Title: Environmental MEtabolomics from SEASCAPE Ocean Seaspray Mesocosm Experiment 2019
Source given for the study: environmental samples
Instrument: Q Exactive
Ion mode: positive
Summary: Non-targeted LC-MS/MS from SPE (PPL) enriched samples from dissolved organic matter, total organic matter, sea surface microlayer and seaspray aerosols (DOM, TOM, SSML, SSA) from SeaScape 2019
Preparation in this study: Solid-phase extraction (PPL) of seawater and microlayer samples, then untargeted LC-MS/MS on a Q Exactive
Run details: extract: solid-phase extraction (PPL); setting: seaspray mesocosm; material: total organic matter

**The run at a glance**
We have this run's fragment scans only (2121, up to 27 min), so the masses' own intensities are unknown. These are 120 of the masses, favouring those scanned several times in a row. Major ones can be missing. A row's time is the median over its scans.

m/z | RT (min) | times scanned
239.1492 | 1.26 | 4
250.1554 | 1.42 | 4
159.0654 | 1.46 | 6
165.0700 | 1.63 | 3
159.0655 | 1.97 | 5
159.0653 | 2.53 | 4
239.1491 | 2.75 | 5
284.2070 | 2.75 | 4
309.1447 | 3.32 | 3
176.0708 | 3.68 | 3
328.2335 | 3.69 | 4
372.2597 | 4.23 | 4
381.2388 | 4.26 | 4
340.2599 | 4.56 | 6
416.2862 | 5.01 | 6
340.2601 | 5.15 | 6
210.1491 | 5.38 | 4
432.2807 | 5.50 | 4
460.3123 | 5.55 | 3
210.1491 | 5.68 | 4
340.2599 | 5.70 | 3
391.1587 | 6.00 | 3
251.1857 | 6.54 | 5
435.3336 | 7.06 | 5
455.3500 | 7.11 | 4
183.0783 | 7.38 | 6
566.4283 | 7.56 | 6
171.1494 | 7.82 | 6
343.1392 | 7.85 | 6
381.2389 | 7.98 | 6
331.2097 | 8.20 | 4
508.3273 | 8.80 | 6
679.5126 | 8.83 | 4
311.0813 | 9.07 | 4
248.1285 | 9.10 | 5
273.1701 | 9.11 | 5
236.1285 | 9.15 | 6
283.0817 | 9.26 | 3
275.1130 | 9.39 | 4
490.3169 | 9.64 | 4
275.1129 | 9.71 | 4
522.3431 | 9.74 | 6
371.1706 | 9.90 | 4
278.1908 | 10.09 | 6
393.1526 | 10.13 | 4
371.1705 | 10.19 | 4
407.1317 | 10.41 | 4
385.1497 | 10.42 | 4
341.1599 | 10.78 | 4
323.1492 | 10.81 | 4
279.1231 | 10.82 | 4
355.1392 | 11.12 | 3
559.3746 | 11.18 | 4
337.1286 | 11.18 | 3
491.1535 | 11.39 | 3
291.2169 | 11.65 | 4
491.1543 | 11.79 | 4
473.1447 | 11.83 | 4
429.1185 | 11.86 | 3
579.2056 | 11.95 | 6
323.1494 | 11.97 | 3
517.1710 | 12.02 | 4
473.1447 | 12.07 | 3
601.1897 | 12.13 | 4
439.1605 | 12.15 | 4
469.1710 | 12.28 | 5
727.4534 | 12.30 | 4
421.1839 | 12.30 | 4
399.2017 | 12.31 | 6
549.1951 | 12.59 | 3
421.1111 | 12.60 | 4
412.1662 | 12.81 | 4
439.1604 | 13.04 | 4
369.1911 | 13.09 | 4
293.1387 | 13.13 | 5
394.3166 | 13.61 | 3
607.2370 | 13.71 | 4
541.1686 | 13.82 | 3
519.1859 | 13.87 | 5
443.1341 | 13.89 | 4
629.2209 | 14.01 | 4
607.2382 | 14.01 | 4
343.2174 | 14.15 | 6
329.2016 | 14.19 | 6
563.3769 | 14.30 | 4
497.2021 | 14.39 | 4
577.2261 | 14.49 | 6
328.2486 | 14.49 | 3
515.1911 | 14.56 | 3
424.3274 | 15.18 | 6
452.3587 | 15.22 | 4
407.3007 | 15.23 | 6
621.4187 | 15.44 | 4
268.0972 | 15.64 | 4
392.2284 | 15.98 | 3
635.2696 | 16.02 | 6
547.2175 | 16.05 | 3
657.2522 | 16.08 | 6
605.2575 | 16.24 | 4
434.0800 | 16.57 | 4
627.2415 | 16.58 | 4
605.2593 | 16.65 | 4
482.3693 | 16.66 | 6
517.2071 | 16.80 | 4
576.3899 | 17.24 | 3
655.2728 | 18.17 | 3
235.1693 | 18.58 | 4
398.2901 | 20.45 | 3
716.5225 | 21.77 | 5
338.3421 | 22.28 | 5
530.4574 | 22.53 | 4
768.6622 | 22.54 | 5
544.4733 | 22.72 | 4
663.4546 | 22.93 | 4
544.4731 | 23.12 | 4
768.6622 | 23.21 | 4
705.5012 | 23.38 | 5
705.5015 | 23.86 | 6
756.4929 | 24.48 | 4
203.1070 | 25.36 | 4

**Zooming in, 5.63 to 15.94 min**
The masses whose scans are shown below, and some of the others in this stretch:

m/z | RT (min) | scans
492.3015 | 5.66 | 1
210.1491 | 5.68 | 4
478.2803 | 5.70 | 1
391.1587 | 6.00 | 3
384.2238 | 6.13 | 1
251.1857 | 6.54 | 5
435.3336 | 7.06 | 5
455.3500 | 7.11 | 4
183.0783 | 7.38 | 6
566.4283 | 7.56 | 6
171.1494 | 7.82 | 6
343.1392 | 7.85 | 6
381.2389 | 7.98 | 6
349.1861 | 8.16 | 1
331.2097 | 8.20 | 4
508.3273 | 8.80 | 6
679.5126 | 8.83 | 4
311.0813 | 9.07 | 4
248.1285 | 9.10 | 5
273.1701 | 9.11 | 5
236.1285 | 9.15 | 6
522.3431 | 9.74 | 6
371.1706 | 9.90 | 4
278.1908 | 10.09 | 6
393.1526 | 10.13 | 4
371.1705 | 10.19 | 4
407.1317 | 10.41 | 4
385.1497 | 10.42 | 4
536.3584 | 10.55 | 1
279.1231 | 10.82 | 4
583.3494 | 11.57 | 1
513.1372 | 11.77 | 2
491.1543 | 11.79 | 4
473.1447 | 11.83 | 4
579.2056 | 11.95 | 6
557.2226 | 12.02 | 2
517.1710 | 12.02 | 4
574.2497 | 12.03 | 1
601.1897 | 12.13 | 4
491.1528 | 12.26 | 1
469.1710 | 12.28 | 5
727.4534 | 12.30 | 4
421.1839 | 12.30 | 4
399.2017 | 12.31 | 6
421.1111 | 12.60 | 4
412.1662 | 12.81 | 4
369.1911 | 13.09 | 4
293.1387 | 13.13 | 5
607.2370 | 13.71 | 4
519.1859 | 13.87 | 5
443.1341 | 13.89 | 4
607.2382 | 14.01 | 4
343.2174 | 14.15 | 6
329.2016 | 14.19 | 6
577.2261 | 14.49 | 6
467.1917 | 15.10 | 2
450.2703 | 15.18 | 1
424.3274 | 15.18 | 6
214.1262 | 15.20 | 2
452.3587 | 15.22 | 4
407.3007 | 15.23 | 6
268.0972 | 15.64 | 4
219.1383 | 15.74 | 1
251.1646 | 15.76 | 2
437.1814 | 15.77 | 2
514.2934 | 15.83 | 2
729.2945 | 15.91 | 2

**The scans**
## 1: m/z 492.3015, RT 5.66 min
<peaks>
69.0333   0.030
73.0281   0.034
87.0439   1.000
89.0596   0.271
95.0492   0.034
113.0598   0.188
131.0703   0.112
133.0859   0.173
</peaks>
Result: [M+NH4]+ of C20H42O12; a weak lead is OCCOCCOCCOCCOCCOOCCOCCOCCOCCOCCO or something close to it. (p = 0.52). Likely class: Organooxygen compounds.
Peaks: 87.0439 C4H7O2+ | 89.0596 C4H9O2+ | 113.0598 C6H9O2+ | 131.0703 C6H11O3+ | 133.0859 C6H13O3+
Candidates for C20H42O12 [M+NH4]+, with the chance of each: OCCOCCOCCOCCOCCOOCCOCCOCCOCCOCCO, p=0.20 | something else, p=0.80

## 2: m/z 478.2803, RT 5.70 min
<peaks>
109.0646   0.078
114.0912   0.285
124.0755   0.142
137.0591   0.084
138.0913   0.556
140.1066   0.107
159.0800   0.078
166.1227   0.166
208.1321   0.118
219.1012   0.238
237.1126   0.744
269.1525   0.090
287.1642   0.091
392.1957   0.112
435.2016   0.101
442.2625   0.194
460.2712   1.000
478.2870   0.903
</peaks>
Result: Fragments with one fitting formula: 166.1227 C10H16NO+, 159.0800 C11H11O+, 138.0913 C8H12NO+, 124.0755 C7H10NO+, 114.0912 C6H12NO+, 109.0646 C7H9O+.

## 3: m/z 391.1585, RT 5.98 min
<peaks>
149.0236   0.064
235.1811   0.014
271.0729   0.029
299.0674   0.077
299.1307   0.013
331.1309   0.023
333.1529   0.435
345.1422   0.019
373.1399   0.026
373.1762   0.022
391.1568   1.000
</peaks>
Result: Best ion formula, uncertain: C15H28NaO10+. This scan alone may not settle the call. (p = 0.65).
Peaks: 149.0236 C8H5O3+ | 333.1529 C13H26NaO8+ (C2H2O2 lost) | 391.1568 C15H28NaO10+ precursor
Candidates for C15H28O10 [M+Na]+, with the chance of each: COC(=O)COCCOCCOCCOCCOCCOCC(=O)O, p=0.27 | something else, p=0.73

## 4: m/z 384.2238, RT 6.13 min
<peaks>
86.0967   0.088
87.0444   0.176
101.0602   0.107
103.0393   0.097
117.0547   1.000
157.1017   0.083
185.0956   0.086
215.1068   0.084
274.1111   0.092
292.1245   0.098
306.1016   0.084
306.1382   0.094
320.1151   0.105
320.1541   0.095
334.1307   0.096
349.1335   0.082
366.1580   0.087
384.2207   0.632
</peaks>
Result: Best ion formula, uncertain: C16H34NO9+. Another ion of the same compound would help confirm this. (p = 0.69).
Peaks: 87.0444 C4H7O2+ | 101.0602 C5H9O2+ | 103.0393 C4H7O3+ | 117.0547 C5H9O3+ | 157.1017 C12H13+ | 185.0956 C13H13O+ | 384.2207 C16H34NO9+ precursor

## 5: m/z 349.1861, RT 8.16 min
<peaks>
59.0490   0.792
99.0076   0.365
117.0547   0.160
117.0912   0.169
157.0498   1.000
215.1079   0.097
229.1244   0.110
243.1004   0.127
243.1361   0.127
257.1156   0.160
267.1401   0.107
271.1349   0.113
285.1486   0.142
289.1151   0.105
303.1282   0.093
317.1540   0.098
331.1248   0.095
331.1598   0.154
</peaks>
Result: Fragments with one fitting formula: 157.0498 C7H9O4+, 117.0912 C6H13O2+, 117.0547 C5H9O3+, 99.0076 C4H3O3+, 59.0490 C3H7O+.

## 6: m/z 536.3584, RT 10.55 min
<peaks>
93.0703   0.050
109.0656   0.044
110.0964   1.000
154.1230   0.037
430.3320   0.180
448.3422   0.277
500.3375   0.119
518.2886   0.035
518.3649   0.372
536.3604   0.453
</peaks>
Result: Ion C30H50NO7+, likely [M+H]+ of C30H49NO7; structure open. (p = 0.70).
Peaks: 93.0703 C7H9+ | 109.0656 C7H9O+ | 110.0964 C7H12N+ | 430.3320 C27H44NO3+ | 448.3422 C27H46NO4+ (C3H4O3 lost) | 500.3375 C30H46NO5+ (2 H2O lost) | 536.3604 C30H50NO7+ precursor

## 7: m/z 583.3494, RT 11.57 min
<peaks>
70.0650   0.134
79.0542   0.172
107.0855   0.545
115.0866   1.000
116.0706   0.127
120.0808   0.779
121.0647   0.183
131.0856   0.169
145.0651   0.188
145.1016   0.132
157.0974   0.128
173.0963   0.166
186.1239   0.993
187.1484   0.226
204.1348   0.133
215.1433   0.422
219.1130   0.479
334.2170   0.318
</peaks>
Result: Fragments with one fitting formula: 157.0974 C7H13N2O2+, 145.1016 C11H13+, 131.0856 C10H11+, 121.0647 C8H9O+, 120.0808 C8H10N+, 116.0706 C5H10NO2+, 115.0866 C5H11N2O+, 107.0855 C8H11+, 79.0542 C6H7+, 70.0650 C4H8N+. Tentative formulas, best first: C32H47N4O6+, score 0.27.

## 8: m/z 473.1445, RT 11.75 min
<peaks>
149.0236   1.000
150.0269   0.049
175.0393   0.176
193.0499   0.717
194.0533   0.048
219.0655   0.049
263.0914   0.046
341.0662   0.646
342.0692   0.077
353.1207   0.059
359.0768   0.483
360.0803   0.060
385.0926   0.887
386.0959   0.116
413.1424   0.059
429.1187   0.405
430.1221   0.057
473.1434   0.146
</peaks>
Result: [M+H]+ of C24H24O10; a weak lead is O=C1OCCOCCOC(=O)c2cccc(c2)C(=O)OCCOCCOC(=O)c2cccc1c2 or something close to it. (p = 0.52). Likely class: Carboxylic acids and derivatives.
Peaks: 149.0236 C8H5O3+ | 175.0393 C10H7O3+ | 193.0499 C10H9O4+ | 219.0655 C12H11O4+ | 263.0914 C14H15O5+ | 341.0662 C18H13O7+ | 359.0768 C18H15O8+ | 385.0926 C20H17O8+ (C4H8O2 lost) | 429.1187 C22H21O9+ (C2H4O lost) | 473.1434 C24H25O10+ precursor

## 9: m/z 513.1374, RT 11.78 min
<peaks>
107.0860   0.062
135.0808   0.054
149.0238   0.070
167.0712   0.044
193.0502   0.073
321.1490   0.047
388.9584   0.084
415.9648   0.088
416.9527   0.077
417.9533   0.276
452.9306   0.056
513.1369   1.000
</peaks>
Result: Best ion formula, uncertain: C24H26NaO11+. This scan alone may not settle the call.

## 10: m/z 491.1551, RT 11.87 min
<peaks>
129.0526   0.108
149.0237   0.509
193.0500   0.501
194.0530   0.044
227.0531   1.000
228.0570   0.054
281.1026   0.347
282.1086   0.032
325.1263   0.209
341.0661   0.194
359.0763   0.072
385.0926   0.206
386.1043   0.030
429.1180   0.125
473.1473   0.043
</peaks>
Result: The ion is C24H27O11+. (p = 0.96). Likely class: Carboxylic acids and derivatives. This scan alone may not settle the call.
Peaks: 149.0237 C8H5O3+ | 193.0500 C10H9O4+ | 281.1026 C14H17O6+ | 341.0661 C18H13O7+ | 359.0763 C18H15O8+ | 385.0926 C20H17O8+ | 429.1180 C22H21O9+ (C2H6O2 lost)

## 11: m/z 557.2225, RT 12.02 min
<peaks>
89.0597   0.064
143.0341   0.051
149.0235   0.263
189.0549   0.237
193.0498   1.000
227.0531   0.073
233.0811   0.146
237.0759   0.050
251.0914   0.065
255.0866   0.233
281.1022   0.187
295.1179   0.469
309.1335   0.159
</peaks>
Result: Fragments with one fitting formula: 143.0341 C6H7O4+, 89.0597 C4H9O2+. Tentative formulas, best first: C24H38NaO13+, score 0.09.

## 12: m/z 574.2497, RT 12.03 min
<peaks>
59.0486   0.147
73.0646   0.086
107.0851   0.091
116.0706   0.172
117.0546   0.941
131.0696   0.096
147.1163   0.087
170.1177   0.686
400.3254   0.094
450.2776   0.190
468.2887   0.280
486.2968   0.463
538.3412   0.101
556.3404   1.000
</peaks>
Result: The ion is C26H40NO13+. Another ion of the same compound would help confirm this.

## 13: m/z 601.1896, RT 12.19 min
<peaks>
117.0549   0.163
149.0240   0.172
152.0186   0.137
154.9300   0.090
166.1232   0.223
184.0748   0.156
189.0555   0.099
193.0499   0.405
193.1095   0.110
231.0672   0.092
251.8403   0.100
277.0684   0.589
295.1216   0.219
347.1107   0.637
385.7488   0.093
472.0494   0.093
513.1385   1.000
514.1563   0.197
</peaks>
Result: Ion C28H34NaO13+, likely [M+Na]+ of C28H34O13; structure open. This scan alone may not settle the call. (p = 0.90).
Peaks: 117.0549 C5H9O3+ | 149.0240 C8H5O3+ | 189.0555 C11H9O3+ | 193.0499 C10H9O4+ | 277.0684 C12H14NaO6+ | 347.1107 C16H20NaO7+
Candidates for C28H34O13 [M+Na]+, with the chance of each: O=C(OCCOCCO)c1ccccc1C(=O)OCCOCCOC(=O)c1ccccc1C(=O)OCCOCCO, p=0.20 | O=C(OCCOCCO)c1ccc(C(=O)OCCOCCOC(=O)c2ccc(C(=O)OCCOCCO)cc2)cc1 (in silico), p=0.12 | O=C(OCCOCCO)c1cccc(C(=O)OCCOCCOC(=O)c2cccc(C(=O)OCCOCCO)c2)c1 (in silico), p=0.03 | something else, p=0.65

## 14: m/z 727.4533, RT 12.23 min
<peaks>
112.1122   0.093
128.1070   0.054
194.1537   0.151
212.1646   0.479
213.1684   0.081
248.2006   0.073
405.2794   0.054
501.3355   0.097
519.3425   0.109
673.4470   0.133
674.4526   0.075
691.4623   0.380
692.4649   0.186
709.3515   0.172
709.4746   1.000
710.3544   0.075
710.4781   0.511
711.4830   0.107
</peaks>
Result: Best ion formula, uncertain: C41H63N2O9+. This scan alone may not settle the call.

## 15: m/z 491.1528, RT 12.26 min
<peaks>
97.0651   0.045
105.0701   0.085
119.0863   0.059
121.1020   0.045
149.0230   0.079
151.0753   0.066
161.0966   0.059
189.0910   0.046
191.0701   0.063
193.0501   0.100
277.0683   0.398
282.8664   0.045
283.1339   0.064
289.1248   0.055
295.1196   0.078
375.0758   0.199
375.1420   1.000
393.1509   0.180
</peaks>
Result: Ion C22H28NaO11+, likely [M+Na]+ of C22H28O11; structure open. (p = 0.81).
Peaks: 97.0651 C6H9O+ | 105.0701 C8H9+ | 119.0863 C9H11+ | 121.1020 C9H13+ | 149.0230 C8H5O3+ | 151.0753 C9H11O2+ | 161.0966 C11H13O+ | 189.0910 C12H13O2+ | 191.0701 C11H11O3+ | 193.0501 C10H9O4+ | 277.0683 C12H14NaO6+ | 283.1339 C18H19O3+ | 375.1420 C18H24NaO7+ | 393.1509 C18H26NaO8+ (C4H2O3 lost)

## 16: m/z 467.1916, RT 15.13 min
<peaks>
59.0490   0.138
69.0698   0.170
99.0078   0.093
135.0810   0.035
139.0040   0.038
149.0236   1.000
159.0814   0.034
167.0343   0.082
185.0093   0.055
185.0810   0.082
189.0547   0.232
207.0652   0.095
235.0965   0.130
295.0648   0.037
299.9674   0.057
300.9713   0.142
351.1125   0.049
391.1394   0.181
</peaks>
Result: The ion is C23H31O10+. (p = 0.95).
Peaks: 59.0490 C3H7O+ | 69.0698 C5H9+ | 99.0078 C4H3O3+ | 149.0236 C8H5O3+ | 167.0343 C8H7O4+ | 185.0810 C9H13O4+ | 189.0547 C11H9O3+ | 207.0652 C11H11O4+ | 235.0965 C13H15O4+ | 391.1394 C20H23O8+ (C3H8O2 lost)

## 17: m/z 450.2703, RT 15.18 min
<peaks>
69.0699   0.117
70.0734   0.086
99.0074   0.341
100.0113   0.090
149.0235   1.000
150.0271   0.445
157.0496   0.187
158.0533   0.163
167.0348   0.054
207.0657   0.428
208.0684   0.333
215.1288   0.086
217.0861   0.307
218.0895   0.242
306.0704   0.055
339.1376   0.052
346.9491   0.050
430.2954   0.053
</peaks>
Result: Ion C21H40NO9+, likely [M+NH4]+ of C21H36O9; structure open. This scan alone may not settle the call. (p = 0.93).
Peaks: 69.0699 C5H9+ | 99.0074 C4H3O3+ | 149.0235 C8H5O3+ | 157.0496 C7H9O4+ | 167.0348 C8H7O4+ | 207.0657 C11H11O4+ | 215.1288 C11H19O4+ | 217.0861 C13H13O3+

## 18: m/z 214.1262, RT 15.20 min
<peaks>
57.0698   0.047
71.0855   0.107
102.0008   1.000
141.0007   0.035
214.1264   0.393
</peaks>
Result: Octhilinone, CCCCCCCCn1sccc1=O; C11H19NOS, [M+H]+. No standard was run. (p = 0.97).
Peaks: 57.0698 C4H9+ | 71.0855 C5H11+ | 102.0008 C3H4NOS+ | 214.1264 C11H20NOS+ precursor
Candidates for C11H19NOS [M+H]+, with the chance of each: Octhilinone, CCCCCCCCn1sccc1=O, p=0.97 | something else, p=0.03

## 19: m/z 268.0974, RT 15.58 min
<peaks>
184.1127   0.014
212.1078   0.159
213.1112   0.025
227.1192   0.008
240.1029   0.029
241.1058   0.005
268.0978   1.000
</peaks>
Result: The ion is C16H14NO3+. (p = 0.99). Likely class: Coumarins and derivatives.
Peaks: 184.1127 C13H14N+ (C3O3 lost) | 212.1078 C14H14NO+ (C2O2 lost) | 240.1029 C15H14NO2+ (CO lost) | 268.0978 C16H14NO3+ precursor

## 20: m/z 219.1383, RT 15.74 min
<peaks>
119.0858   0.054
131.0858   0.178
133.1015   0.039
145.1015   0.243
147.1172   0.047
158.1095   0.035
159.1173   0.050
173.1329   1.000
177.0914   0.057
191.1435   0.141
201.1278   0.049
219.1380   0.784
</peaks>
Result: The ion is C14H19O2+. (p = 1.00).
Peaks: 119.0858 C9H11+ | 131.0858 C10H11+ (C4H8O2 lost) | 145.1015 C11H13+ (C3H6O2 lost) | 147.1172 C11H15+ (C3H4O2 lost) | 159.1173 C12H15+ (C2H4O2 lost) | 173.1329 C13H17+ (CH2O2 lost) | 177.0914 C11H13O2+ (C3H6 lost) | 191.1435 C13H19O+ (CO lost) | 201.1278 C14H17O+ (H2O lost) | 219.1380 C14H19O2+ precursor

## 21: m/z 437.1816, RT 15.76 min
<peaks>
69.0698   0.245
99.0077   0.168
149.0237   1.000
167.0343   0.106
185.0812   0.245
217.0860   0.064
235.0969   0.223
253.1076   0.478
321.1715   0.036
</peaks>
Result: The ion is C22H29O9+. (p = 0.94).
Peaks: 69.0698 C5H9+ | 99.0077 C4H3O3+ | 149.0237 C8H5O3+ | 167.0343 C8H7O4+ | 185.0812 C9H13O4+ | 217.0860 C13H13O3+ | 235.0969 C13H15O4+ | 253.1076 C13H17O5+
Candidates for C22H28O9 [M+H]+, with the chance of each: CC(C)(CO)COC(=O)c1ccc(C(=O)OCC(C)(C)COC(=O)C=CC(=O)O)cc1 (in silico), p=0.13 | something else, p=0.87

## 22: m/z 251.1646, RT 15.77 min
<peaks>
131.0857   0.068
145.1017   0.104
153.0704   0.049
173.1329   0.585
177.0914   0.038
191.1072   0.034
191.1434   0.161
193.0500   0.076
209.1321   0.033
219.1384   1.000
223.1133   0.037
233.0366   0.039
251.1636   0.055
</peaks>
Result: Ion C15H23O3+, likely [M+H]+ of C15H22O3; structure open. (p = 0.94).
Peaks: 131.0857 C10H11+ | 145.1017 C11H13+ | 153.0704 C12H9+ | 173.1329 C13H17+ (C2H6O3 lost) | 191.1434 C13H19O+ (C2H4O2 lost) | 219.1384 C14H19O2+ (CH4O lost) | 251.1636 C15H23O3+ precursor
Candidates for C15H22O3 [M+H]+, with the chance of each: C=C1C2CCC(C)(C)C1CCC(=O)C2C(=O)OC, p=0.06 | 3-(2-adamantyl)-2-(methoxymethyl)prop-2-enoic acid, COCC(=CC1C2CC3CC(C2)CC1C3)C(=O)O, p=0.04 | something else, p=0.90

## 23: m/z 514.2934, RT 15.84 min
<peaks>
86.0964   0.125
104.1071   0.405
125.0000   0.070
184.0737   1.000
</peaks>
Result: lysophosphatidylcholine; LPC 18:5; C26H44NO7P; [M+H]+.
Peaks: 86.0964 C5H12N+ | 104.1071 C5H14NO+ | 125.0000 C2H6O4P+ | 184.0737 C5H15NO4P+

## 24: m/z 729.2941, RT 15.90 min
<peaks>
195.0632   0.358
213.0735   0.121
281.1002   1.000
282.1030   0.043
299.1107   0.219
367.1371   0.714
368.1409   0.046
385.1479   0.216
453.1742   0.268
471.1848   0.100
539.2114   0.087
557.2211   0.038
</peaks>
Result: Ion C32H50NaO17+, likely [M+Na]+ of C32H50O17; structure open. (p = 1.00). Likely class: Carboxylic acids and derivatives.
Peaks: 195.0632 C8H12NaO4+ | 213.0735 C8H14NaO5+ | 281.1002 C12H18NaO6+ | 299.1107 C12H20NaO7+ | 367.1371 C16H24NaO8+ | 385.1479 C16H26NaO9+
Candidates for C32H50O17 [M+Na]+, with the chance of each: CC(O)CC(=O)OC(C)CC(=O)OC(C)CC(=O)OC(C)CC(=O)OC(C)CC(=O)OC(C)CC(=O)OC(C)CC(=O)OC(C)CC(=O)O (in silico), p=0.23 | something else, p=0.77

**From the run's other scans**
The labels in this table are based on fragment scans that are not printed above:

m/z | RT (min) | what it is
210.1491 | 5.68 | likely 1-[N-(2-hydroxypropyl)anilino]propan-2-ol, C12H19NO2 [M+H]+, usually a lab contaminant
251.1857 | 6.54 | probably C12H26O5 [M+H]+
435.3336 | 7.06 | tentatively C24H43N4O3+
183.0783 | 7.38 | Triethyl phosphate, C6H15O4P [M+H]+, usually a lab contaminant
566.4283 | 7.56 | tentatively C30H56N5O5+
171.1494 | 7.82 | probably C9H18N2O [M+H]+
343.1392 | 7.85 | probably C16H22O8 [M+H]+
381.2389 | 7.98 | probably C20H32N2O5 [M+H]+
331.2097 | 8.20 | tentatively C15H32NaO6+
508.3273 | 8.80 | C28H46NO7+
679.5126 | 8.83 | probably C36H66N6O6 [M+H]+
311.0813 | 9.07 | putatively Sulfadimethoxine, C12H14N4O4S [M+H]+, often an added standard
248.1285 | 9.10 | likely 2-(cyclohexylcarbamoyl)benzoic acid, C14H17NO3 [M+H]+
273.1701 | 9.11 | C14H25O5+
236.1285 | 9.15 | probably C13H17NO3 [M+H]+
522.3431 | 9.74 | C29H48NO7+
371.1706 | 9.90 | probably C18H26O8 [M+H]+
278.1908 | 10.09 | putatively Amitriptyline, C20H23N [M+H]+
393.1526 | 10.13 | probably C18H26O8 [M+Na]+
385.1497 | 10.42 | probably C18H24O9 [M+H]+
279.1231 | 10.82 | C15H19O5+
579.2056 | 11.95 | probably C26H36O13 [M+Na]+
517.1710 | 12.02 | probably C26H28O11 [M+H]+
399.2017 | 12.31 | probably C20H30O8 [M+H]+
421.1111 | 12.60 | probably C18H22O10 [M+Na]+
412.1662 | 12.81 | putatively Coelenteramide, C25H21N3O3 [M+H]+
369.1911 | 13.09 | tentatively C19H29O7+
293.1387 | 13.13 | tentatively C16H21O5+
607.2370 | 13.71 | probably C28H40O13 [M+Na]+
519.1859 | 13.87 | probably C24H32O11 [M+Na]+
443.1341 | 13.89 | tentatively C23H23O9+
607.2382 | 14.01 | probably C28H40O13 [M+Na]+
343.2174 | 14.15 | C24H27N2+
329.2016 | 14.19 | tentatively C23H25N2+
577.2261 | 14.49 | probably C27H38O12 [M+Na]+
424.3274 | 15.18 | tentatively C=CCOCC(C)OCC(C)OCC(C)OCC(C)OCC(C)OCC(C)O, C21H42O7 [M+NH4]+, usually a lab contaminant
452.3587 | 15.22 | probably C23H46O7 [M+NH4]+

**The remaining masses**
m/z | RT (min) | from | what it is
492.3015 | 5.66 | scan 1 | tentatively OCCOCCOCCOCCOCCOOCCOCCOCCOCCOCCO or an isomer, C20H42O12 [M+NH4]+, usually a lab contaminant
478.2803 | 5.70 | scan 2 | unlabelled
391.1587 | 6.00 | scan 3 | tentatively C15H28NaO10+
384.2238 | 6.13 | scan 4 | tentatively C16H34NO9+
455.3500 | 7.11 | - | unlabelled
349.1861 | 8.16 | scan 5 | unlabelled
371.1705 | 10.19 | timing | probably [M+H]+ of the molecule that gives 393.1526 (C18H26O8)
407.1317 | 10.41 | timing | probably [M+Na]+ of the molecule that gives 385.1497 (C18H24O9)
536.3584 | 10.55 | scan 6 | probably C30H49NO7 [M+H]+
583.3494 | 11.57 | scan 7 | unlabelled
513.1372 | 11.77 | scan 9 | tentatively C24H26NaO11+
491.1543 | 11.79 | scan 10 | probably C24H27O11+
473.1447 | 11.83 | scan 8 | tentatively O=C1OCCOCCOC(=O)c2cccc(c2)C(=O)OCCOCCOC(=O)c2cccc1c2 or an isomer, C24H24O10 [M+H]+, usually a lab contaminant
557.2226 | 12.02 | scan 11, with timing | probably [M+H]+ of the molecule that gives 579.2056 (C26H36O13)
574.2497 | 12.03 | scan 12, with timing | probably [M+NH4]+ of the molecule that gives 579.2056 (C26H36O13)
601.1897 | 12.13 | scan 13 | probably C28H34O13 [M+Na]+
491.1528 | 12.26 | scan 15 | probably C22H28O11 [M+Na]+
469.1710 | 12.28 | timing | probably [M+H]+ of the molecule that gives 491.1528 (C22H28O11)
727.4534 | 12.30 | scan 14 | tentatively C41H63N2O9+
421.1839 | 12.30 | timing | probably [M+Na]+ of the molecule that gives 399.2017 (C20H30O8)
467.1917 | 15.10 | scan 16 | C23H31O10+
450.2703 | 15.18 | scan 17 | probably C21H36O9 [M+NH4]+
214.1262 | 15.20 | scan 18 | Octhilinone, C11H19NOS [M+H]+, usually a lab contaminant
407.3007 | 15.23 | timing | probably [M+H]+ of the molecule that gives 424.3274 (tentatively C=CCOCC(C)OCC(C)OCC(C)OCC(C)OCC(C)OCC(C)O), usually a lab contaminant
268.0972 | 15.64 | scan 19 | C16H14NO3+
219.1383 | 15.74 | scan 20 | C14H19O2+
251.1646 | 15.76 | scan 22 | probably C15H22O3 [M+H]+
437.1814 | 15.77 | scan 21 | C22H29O9+
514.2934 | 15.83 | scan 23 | LPC 18:5, C26H44NO7P [M+H]+
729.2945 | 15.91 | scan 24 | probably C32H50O17 [M+Na]+

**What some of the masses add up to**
- At 10.13 min, 2 masses probably come from one molecule, C18H26O8: 393.1526 [M+Na]+ and 371.1705 [M+H]+.
- At 10.42 min, 2 masses probably come from one molecule, C18H24O9: 385.1497 [M+H]+ and 407.1317 [M+Na]+.
- At 11.95 min, 3 masses probably come from one molecule, C26H36O13: 579.2056 [M+Na]+, 557.2226 [M+H]+ and 574.2497 [M+NH4]+.
- At 12.26 min, 2 masses probably come from one molecule, C22H28O11: 491.1528 [M+Na]+ and 469.1710 [M+H]+.
- At 12.31 min, 2 masses probably come from one molecule, C20H30O8: 399.2017 [M+H]+ and 421.1839 [M+Na]+.
- At 15.18 min, 2 masses probably come from one molecule, tentatively C=CCOCC(C)OCC(C)OCC(C)OCC(C)OCC(C)OCC(C)O (C21H42O7), usually a lab contaminant: 424.3274 [M+NH4]+ and 407.3007 [M+H]+.